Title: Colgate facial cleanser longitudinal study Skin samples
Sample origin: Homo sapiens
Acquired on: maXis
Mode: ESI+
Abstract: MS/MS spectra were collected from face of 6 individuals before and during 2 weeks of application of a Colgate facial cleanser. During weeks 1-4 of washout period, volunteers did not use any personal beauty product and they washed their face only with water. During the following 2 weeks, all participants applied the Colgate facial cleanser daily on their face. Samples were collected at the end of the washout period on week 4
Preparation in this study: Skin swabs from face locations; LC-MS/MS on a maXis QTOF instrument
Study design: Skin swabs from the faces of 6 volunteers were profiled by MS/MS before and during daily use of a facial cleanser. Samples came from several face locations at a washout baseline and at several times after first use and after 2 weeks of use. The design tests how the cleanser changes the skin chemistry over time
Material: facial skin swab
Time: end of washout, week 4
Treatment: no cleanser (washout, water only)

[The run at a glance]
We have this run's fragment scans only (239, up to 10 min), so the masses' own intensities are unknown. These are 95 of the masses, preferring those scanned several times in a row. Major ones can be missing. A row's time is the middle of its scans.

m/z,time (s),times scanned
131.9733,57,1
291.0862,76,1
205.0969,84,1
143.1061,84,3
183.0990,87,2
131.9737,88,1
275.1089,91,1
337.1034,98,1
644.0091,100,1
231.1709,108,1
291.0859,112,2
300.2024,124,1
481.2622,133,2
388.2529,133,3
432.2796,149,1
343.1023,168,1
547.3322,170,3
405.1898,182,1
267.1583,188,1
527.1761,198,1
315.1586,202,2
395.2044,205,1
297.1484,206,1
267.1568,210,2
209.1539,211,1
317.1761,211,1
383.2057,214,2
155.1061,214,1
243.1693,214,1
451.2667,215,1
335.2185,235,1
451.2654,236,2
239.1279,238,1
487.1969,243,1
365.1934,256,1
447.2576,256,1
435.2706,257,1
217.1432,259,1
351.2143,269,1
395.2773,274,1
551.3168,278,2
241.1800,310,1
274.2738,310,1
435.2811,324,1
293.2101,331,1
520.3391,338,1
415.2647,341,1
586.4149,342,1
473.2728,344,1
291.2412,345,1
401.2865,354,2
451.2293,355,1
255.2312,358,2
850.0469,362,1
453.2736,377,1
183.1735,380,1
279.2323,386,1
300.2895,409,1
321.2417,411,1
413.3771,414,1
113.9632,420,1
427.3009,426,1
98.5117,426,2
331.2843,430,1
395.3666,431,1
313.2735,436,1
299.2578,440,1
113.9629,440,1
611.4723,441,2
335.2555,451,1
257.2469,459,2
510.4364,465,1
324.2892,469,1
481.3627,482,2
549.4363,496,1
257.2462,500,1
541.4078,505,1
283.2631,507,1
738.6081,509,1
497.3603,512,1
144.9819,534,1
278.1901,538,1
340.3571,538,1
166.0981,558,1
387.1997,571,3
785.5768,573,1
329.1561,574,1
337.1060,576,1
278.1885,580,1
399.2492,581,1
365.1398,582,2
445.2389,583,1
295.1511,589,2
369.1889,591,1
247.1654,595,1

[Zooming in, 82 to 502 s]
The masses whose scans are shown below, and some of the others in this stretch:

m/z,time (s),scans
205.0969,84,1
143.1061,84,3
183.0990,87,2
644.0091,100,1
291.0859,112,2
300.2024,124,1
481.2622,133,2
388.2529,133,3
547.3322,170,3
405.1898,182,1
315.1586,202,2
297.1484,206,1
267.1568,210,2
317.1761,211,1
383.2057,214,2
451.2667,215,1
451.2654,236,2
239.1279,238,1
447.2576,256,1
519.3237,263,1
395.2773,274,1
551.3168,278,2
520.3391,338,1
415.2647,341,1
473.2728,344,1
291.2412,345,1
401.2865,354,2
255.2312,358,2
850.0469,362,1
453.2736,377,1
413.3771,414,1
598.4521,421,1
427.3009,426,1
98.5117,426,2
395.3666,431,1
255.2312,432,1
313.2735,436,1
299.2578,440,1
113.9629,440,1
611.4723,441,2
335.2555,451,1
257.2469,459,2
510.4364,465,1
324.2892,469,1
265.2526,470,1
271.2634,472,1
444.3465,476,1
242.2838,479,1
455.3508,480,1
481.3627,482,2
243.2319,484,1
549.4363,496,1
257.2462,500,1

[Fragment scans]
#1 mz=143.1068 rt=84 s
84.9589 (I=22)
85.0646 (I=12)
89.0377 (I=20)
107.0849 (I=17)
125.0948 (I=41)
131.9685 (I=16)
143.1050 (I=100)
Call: C8H15O2+; most likely C8H14O2 as [M+H]+. No structure assigned.
Assigned peaks:
- 85.0646 C5H9O+ loss of C3H6O
- 107.0849 C8H11+ loss of 2 H2O
- 125.0948 C8H13O+ loss of H2O
- 143.1050 C8H15O2+ precursor

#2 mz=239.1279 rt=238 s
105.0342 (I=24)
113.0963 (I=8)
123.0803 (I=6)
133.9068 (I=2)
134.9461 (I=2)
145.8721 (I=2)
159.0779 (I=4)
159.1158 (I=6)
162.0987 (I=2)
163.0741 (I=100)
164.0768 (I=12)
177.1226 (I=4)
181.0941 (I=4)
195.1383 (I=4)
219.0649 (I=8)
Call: C13H19O4+; most likely C13H18O4 as [M+H]+. No structure assigned. Likely class: Benzene and substituted derivatives.
Assigned peaks:
- 105.0342 C7H5O+
- 113.0963 C7H13O+
- 123.0803 C8H11O+
- 159.1158 C12H15+ loss of CH4O4
- 163.0741 C10H11O2+ loss of C3H8O2

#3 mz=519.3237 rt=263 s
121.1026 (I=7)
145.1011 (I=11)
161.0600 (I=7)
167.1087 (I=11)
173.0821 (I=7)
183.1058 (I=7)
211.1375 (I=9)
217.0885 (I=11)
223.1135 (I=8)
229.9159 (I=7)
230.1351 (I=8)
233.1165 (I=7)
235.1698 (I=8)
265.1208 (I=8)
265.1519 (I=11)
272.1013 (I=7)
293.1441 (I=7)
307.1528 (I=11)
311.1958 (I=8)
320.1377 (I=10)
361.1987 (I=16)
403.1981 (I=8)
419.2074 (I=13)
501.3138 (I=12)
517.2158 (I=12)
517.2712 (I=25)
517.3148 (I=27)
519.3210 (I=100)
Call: Losses from the precursor: H2O to 501.3138. Low-mass fragments fit 145.1011 C11H13+. No formula scored well. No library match.

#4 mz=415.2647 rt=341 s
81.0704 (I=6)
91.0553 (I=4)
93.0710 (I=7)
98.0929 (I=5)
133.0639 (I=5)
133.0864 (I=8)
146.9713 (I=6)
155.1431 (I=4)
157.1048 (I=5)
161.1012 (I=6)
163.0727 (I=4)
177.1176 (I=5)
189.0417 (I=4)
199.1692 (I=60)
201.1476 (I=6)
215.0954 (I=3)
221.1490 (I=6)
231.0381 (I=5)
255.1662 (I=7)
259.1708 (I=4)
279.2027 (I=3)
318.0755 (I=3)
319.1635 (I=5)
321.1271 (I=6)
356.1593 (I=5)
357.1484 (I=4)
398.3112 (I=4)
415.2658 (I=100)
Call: Low-mass fragments fit 93.0710 C7H9+, 91.0553 C7H7+, 81.0704 C6H9+. No formula scored well. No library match.

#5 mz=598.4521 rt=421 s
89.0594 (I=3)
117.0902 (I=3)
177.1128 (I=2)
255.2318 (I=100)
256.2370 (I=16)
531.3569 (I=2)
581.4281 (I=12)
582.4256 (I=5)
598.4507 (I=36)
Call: [M+NH4]+ of C30H60O10; probably CCCCCCCCCCCCCC(=O)OCCOCCOCCOCCOCCOCCOCCOCCO or a near isomer. Likely class: Fatty Acyls.
Assigned peaks:
- 255.2318 C16H31O2+
- 581.4281 C30H61O10+ loss of NH3
- 598.4507 C30H64NO10+ precursor

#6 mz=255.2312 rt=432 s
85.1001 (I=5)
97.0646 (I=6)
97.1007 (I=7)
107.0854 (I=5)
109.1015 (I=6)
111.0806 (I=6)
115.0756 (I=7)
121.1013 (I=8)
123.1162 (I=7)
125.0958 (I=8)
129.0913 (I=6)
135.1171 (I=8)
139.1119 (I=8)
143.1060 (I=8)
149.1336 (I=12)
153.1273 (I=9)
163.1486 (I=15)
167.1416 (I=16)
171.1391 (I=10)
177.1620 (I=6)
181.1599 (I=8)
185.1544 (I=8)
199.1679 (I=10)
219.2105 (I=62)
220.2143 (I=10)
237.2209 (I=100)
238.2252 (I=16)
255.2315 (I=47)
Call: Composition C16H31O2+; not identified further.
Assigned peaks:
- 85.1001 C6H13+
- 97.0646 C6H9O+
- 97.1007 C7H13+
- 107.0854 C8H11+
- 109.1015 C8H13+
- 111.0806 C7H11O+
- 115.0756 C6H11O2+
- 121.1013 C9H13+
- 123.1162 C9H15+
- 125.0958 C8H13O+
- 129.0913 C7H13O2+
- 135.1171 C10H15+
- 139.1119 C9H15O+
- 143.1060 C8H15O2+
- 153.1273 C10H17O+
- 167.1416 C11H19O+ loss of C5H12O
- 171.1391 C10H19O2+ loss of C6H12
- 181.1599 C12H21O+ loss of C4H10O
- 185.1544 C11H21O2+ loss of C5H10
- 199.1679 C12H23O2+ loss of C4H8
- 219.2105 C16H27+ loss of 2 H2O
- 237.2209 C16H29O+ loss of H2O
- 255.2315 C16H31O2+ precursor

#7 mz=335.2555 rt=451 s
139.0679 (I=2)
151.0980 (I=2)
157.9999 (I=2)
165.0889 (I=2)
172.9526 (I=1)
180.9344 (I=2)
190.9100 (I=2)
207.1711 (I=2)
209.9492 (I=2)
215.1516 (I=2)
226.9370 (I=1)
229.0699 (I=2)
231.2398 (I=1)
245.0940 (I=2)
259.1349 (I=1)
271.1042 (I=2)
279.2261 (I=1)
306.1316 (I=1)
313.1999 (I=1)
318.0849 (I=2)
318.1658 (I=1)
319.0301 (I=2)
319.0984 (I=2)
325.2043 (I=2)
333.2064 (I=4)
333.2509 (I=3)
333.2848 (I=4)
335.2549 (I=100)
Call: Ion formula probably C21H35O3+. A better scan would help confirm this.

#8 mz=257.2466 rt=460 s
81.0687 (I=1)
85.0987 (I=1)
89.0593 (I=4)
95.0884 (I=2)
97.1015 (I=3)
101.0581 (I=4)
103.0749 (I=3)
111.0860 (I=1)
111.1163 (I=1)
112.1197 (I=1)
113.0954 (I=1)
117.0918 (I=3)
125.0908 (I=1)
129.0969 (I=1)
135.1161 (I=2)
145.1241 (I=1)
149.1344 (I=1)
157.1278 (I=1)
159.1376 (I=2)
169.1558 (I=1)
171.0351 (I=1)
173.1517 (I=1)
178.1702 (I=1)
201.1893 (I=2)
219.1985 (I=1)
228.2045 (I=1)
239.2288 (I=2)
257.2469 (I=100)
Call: Composition C16H33O2+; not identified further.

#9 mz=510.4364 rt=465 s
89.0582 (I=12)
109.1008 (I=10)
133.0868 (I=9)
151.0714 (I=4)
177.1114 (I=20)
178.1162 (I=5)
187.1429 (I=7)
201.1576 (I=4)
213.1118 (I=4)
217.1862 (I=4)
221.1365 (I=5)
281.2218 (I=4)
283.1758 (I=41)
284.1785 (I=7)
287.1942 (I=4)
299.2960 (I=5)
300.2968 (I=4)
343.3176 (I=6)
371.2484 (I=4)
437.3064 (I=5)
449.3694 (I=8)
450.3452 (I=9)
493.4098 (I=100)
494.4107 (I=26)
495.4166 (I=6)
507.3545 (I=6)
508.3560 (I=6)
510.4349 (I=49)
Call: Tentatively CCCCCCCCCCCCCCCOCCOCCOCCOCCOCCOCCO or a related isomer (C27H56O7, [M+NH4]+). Likely class: Organooxygen compounds.
Assigned peaks:
- 109.1008 C8H13+
- 283.1758 C12H27O7+
- 493.4098 C27H57O7+ loss of NH3
- 510.4349 C27H60NO7+ precursor

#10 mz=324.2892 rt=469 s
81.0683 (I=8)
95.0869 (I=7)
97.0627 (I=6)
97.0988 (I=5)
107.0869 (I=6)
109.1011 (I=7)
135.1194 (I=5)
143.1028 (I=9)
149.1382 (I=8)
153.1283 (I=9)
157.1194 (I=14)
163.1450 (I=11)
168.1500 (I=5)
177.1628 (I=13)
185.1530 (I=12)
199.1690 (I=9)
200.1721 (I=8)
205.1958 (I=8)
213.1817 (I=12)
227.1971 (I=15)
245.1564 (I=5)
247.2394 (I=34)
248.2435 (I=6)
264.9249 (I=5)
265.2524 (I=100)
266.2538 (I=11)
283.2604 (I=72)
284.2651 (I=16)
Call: Composition C20H38NO2+; not identified further. A better scan would help confirm this.
Assigned peaks:
- 109.1011 C8H13+
- 153.1283 C10H17O+
- 177.1628 C13H21+
- 185.1530 C11H21O2+
- 199.1690 C12H23O2+
- 205.1958 C15H25+
- 265.2524 C18H33O+ loss of C2H5NO
- 283.2604 C18H35O2+ loss of C2H3N

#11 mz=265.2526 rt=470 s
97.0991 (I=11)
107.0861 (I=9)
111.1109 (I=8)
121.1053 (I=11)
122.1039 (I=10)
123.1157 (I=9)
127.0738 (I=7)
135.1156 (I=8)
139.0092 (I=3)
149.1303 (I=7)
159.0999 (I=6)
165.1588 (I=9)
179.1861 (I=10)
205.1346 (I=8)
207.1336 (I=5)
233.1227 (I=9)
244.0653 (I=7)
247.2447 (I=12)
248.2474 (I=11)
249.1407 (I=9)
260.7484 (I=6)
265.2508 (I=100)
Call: Ion formula probably C18H33O+.

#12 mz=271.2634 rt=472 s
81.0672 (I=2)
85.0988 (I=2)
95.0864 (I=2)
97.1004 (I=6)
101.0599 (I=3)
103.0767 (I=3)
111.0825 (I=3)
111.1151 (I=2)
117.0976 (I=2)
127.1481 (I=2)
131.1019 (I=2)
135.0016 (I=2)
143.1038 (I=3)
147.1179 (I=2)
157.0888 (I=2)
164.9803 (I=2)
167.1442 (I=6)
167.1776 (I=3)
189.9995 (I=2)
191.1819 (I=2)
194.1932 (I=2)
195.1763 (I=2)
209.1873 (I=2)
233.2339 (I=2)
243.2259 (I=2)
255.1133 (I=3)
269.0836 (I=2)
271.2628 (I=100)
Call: Ion formula probably C17H35O2+.

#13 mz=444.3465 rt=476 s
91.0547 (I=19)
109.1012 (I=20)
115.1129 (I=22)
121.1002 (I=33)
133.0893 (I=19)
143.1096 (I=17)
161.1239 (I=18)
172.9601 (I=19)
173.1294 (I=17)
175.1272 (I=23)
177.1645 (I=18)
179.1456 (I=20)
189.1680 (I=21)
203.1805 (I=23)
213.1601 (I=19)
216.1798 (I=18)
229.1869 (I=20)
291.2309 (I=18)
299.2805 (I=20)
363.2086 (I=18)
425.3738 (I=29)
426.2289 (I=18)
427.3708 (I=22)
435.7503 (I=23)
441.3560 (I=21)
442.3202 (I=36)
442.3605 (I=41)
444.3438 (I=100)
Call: Ion formula probably C28H46NO3+. A better scan would help confirm this. Some main peaks are unassigned, so the spectrum may be mixed.

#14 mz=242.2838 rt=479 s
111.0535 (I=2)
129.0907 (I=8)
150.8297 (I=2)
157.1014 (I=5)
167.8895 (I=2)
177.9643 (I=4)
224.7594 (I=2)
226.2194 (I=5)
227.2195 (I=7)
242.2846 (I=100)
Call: Ion formula probably C16H36N+.

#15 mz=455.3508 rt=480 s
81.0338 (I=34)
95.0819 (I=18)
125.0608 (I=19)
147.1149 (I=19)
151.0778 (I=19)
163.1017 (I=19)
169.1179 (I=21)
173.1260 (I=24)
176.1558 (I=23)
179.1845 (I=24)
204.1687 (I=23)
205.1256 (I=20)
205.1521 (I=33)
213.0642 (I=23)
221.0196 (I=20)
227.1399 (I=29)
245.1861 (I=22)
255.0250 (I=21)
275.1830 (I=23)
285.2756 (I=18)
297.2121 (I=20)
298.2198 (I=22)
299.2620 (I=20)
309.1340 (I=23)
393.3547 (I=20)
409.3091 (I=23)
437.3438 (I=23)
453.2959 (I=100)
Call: Ion formula probably C30H47O3+. A better scan would help confirm this.

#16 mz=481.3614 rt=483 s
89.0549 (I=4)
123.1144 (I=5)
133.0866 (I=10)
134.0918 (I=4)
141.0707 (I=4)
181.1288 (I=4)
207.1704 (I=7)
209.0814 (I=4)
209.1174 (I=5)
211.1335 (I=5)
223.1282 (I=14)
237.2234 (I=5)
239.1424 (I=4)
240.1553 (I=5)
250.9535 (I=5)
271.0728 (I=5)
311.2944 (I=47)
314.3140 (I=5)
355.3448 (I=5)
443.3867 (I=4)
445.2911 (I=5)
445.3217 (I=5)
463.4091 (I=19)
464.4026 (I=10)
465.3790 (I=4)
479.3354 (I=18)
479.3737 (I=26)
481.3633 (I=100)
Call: Low-mass fragments fit 141.0707 C11H9+. No formula scored well. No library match.

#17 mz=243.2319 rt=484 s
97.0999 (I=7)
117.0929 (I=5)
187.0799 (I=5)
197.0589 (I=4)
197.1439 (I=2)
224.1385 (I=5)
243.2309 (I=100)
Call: C15H31O2+; most likely C15H30O2 as [M+H]+. No structure assigned.

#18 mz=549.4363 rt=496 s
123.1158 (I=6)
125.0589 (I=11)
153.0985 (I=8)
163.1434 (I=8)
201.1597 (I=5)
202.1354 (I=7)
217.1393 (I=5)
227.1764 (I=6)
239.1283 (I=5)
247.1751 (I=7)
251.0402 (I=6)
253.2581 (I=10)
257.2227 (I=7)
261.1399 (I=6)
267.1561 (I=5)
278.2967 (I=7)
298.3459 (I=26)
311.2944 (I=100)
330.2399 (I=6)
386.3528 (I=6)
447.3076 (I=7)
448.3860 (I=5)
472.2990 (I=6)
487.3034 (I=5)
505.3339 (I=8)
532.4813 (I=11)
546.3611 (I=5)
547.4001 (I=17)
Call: C30H61O8+; most likely C30H60O8 as [M+H]+. No structure assigned. A better scan would help confirm this.
Assigned peaks:
- 123.1158 C9H15+
- 125.0589 C7H9O2+
- 239.1283 C13H19O4+
- 311.2944 C20H39O2+
Structure candidates for C30H60O8 [M+H]+, most likely first:
- CCCCCCCCCCCCCCCCCC(=O)OCCOCCOCCOCCOCCOCCO (26%)
- not listed (74%)

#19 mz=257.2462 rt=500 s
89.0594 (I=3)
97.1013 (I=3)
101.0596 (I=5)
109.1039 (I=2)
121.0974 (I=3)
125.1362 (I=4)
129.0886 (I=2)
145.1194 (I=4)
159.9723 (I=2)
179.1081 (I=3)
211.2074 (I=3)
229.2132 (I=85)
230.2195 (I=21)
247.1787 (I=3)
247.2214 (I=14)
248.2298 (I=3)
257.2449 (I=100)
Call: Composition C16H33O2+; not identified further. A better scan would help confirm this. Some main peaks are unassigned, so the spectrum may be mixed.

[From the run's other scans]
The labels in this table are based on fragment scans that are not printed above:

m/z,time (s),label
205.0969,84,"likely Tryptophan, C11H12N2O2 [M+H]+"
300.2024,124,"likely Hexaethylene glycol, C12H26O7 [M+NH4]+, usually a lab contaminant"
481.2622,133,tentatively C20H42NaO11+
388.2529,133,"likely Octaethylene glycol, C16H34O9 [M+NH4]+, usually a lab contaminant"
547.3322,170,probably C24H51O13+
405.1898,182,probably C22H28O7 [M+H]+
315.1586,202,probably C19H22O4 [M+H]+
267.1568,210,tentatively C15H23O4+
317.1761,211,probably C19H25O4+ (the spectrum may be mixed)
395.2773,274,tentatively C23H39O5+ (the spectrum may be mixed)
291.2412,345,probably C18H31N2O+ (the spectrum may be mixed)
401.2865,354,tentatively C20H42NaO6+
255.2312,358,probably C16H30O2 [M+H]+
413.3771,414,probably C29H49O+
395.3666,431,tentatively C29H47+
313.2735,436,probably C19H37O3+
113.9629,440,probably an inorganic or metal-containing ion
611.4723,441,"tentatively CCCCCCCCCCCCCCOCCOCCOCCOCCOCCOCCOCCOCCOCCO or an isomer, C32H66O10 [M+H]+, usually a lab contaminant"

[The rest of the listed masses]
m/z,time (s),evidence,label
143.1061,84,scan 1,probably C8H14O2 [M+H]+
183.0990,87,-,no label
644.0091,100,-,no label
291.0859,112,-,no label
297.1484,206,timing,probably [M+H-H2O]+ of the molecule that gives 315.1586 (C19H22O4)
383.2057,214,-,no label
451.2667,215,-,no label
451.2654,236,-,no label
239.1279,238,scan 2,probably C13H18O4 [M+H]+
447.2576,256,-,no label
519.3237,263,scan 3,no label
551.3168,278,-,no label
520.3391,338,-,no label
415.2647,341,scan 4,no label
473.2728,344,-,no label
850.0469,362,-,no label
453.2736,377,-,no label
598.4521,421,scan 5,"likely CCCCCCCCCCCCCC(=O)OCCOCCOCCOCCOCCOCCOCCOCCO or an isomer, C30H60O10 [M+NH4]+, usually a lab contaminant"
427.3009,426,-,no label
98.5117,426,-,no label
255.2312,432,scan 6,C16H31O2+
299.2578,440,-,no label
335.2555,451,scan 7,tentatively C21H35O3+
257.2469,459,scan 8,probably C16H33O2+
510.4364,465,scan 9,"tentatively CCCCCCCCCCCCCCCOCCOCCOCCOCCOCCOCCO or an isomer, C27H56O7 [M+NH4]+, usually a lab contaminant"
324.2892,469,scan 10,probably C20H38NO2+
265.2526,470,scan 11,tentatively C18H33O+
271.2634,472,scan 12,tentatively C17H35O2+
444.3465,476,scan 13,tentatively C28H46NO3+ (the spectrum may be mixed)
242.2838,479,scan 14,tentatively C16H36N+
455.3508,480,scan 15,tentatively C30H47O3+
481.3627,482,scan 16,no label
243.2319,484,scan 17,probably C15H30O2 [M+H]+
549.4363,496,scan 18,probably C30H60O8 [M+H]+
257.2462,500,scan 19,probably C16H33O2+ (the spectrum may be mixed)

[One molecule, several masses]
- At 202 s, 2 masses probably come from one molecule, C19H22O4: 315.1586 [M+H]+ and 297.1484 [M+H-H2O]+.